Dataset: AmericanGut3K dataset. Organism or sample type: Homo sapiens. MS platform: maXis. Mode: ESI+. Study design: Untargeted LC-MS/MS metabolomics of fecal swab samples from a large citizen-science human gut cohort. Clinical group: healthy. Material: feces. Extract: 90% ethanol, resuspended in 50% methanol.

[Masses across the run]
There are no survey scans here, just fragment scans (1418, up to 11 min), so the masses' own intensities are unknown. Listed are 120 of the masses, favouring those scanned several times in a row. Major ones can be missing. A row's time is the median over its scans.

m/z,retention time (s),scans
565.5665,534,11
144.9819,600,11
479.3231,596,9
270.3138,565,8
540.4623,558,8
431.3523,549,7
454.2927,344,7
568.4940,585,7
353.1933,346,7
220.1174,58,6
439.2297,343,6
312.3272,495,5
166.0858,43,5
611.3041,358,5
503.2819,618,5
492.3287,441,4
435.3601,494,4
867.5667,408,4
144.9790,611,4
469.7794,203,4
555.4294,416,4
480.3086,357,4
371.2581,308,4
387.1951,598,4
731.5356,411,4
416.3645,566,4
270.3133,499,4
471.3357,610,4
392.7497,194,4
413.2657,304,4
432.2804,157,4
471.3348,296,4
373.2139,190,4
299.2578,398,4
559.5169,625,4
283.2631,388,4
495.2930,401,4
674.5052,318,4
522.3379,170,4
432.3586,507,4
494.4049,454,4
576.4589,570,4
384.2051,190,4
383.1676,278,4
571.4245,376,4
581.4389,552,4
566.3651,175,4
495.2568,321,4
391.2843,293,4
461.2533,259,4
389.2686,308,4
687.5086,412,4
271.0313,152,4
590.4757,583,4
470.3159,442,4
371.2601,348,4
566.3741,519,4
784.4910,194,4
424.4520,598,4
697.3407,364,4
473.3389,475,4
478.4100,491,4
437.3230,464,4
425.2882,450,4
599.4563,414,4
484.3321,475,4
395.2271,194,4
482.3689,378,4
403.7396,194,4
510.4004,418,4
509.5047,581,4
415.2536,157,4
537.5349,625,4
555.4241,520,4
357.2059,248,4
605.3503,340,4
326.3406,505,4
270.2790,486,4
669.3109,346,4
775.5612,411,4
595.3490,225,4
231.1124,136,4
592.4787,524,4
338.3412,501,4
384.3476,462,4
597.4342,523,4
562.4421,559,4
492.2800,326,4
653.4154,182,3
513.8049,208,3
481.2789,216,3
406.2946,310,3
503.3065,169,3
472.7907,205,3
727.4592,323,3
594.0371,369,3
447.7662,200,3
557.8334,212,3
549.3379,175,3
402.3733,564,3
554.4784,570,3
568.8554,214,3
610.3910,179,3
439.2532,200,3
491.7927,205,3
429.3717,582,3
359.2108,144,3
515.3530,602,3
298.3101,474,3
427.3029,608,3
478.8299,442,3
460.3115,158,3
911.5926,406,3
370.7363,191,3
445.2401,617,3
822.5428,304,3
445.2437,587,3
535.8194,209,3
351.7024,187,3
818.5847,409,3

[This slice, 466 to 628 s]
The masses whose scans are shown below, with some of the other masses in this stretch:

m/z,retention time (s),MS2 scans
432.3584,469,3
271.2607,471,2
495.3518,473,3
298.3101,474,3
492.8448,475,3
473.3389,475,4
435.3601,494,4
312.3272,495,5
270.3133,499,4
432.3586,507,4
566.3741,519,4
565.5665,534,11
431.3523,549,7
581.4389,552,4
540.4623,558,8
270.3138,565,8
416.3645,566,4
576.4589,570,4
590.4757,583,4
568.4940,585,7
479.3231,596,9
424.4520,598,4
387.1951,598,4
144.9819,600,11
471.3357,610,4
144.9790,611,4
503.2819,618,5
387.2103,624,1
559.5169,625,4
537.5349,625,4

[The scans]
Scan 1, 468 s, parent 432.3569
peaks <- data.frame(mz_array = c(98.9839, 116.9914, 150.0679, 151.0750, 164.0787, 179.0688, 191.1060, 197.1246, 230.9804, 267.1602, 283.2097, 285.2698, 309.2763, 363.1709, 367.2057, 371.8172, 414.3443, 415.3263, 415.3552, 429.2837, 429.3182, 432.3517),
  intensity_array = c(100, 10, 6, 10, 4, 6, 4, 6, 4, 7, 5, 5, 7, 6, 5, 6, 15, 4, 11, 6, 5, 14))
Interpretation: Ion formula probably C26H46N3O2+. This scan alone may not settle the call. Some main peaks are unassigned, so the spectrum may be mixed.

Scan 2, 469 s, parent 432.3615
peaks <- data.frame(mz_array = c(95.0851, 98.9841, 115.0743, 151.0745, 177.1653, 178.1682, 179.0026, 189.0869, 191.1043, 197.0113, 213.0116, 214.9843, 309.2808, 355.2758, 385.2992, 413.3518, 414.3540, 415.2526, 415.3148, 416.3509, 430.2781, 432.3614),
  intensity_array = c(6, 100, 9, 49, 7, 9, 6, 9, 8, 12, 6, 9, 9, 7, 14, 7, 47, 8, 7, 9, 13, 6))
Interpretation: Ion formula probably C26H46N3O2+. This scan alone may not settle the call. Some main peaks are unassigned, so the spectrum may be mixed.

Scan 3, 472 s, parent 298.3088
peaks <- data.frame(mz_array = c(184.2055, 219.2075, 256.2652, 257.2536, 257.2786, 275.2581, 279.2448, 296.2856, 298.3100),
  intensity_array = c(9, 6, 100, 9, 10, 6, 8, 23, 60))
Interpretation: The ion is C19H40NO+. This scan alone may not settle the call.

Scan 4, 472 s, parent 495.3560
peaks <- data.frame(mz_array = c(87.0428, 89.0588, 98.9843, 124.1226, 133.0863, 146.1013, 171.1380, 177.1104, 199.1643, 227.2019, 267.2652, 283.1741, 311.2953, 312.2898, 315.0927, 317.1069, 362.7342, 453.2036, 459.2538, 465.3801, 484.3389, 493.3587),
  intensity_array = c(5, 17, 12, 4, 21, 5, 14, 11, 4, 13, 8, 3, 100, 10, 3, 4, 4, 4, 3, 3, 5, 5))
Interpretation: Ion formula probably C24H52N2O6P+. (p = 0.56).
Assigned peaks: 312.2898 C19H38NO2+; 311.2953 C20H39O2+; 171.1380 C10H19O2+; 98.9843 H4O4P+

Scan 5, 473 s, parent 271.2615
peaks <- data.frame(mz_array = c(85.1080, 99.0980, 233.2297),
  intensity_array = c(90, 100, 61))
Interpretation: Ion formula probably C17H35O2+. This scan alone may not settle the call.

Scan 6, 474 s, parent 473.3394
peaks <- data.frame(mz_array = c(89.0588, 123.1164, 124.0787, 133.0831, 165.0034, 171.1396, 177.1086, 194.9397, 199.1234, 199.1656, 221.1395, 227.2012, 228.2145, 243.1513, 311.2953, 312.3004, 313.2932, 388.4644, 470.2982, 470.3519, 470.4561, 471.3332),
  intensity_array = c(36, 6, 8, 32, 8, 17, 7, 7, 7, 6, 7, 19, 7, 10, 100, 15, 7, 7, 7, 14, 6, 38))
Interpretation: Ion formula probably C28H45N2O4+. This scan alone may not settle the call. (p = 0.52).
Assigned peaks: 311.2953 C20H39O2+; 227.2012 C14H27O2+; 199.1234 C13H15N2+; 123.1164 C9H15+

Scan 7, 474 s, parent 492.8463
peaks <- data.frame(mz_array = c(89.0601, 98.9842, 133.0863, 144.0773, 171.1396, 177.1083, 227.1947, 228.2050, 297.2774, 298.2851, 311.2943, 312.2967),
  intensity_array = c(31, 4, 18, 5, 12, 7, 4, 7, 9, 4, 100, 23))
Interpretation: Low-mass fragments fit 133.0863 C6H13O3+, 89.0601 C4H9O2+. Often a marker: 133.0863 (polyethylene glycol unit), 89.0601 (polyethylene glycol unit); isomers are possible.

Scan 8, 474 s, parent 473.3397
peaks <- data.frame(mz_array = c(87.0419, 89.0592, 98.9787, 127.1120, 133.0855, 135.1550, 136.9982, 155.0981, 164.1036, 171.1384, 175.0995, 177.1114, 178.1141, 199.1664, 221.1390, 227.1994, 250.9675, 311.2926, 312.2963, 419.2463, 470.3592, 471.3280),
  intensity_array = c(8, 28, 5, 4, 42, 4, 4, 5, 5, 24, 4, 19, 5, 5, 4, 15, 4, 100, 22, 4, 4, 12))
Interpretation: Ion formula probably C28H45N2O4+. This scan alone may not settle the call. (p = 0.60).
Assigned peaks: 311.2926 C20H39O2+; 227.1994 C14H27O2+; 171.1384 C10H19O2+

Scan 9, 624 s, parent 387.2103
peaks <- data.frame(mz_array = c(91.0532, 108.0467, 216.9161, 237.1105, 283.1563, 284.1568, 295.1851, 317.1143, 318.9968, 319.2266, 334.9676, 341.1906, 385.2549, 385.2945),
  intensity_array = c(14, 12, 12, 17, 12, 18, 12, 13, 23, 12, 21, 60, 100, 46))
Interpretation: Ion formula probably C22H31N2O2S+. This scan alone may not settle the call.

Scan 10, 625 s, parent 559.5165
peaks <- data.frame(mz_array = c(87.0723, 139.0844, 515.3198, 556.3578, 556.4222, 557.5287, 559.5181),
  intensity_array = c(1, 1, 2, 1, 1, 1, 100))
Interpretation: Ion formula probably C34H68N2NaO2+. This ion alone may not settle the call.

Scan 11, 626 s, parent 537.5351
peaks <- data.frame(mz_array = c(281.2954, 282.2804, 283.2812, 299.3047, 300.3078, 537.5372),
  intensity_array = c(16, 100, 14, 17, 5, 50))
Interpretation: [M+H]+ of C34H68N2O2; a weak lead is N-[2-(hexadecanoylamino)ethyl]hexadecanamide, CCCCCCCCCCCCCCCC(=O)NCCNC(=O)CCCCCCCCCCCCCCC or something close to it. (p = 0.68). Class: Fatty Acyls.
Assigned peaks: 537.5372 precursor; 299.3047 C18H39N2O+; 282.2804 C18H36NO+; 281.2954 C18H37N2+

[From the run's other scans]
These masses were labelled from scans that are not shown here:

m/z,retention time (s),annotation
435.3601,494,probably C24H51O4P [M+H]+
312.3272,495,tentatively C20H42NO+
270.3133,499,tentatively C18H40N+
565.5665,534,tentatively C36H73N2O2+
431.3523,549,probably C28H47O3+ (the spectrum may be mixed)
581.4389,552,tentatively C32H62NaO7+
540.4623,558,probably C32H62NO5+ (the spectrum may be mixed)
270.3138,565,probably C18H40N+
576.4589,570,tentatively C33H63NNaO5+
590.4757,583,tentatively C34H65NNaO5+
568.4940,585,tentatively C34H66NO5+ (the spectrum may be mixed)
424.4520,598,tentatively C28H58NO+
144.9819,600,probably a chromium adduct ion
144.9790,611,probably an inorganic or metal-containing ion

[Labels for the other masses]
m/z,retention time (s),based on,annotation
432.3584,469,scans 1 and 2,tentatively C26H46N3O2+ (the spectrum may be mixed)
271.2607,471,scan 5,tentatively C17H35O2+
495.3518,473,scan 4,tentatively C24H52N2O6P+
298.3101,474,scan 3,probably C19H40NO+
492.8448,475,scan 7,unknown
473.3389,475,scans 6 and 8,tentatively C28H45N2O4+
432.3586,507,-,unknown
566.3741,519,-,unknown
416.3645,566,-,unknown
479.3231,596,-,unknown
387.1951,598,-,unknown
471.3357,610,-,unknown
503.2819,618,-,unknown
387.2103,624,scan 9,tentatively C22H31N2O2S+
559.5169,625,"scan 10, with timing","probably [M+Na]+ of the molecule that gives 537.5349 (tentatively N-[2-(hexadecanoylamino)ethyl]hexadecanamide or an isomer), usually a lab contaminant"
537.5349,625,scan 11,"tentatively N-[2-(hexadecanoylamino)ethyl]hexadecanamide or an isomer, C34H68N2O2 [M+H]+, usually a lab contaminant"

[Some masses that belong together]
- At 625 s, 2 masses probably come from one molecule, tentatively N-[2-(hexadecanoylamino)ethyl]hexadecanamide or an isomer (C34H68N2O2), usually a lab contaminant: 537.5349 [M+H]+ and 559.5169 [M+Na]+.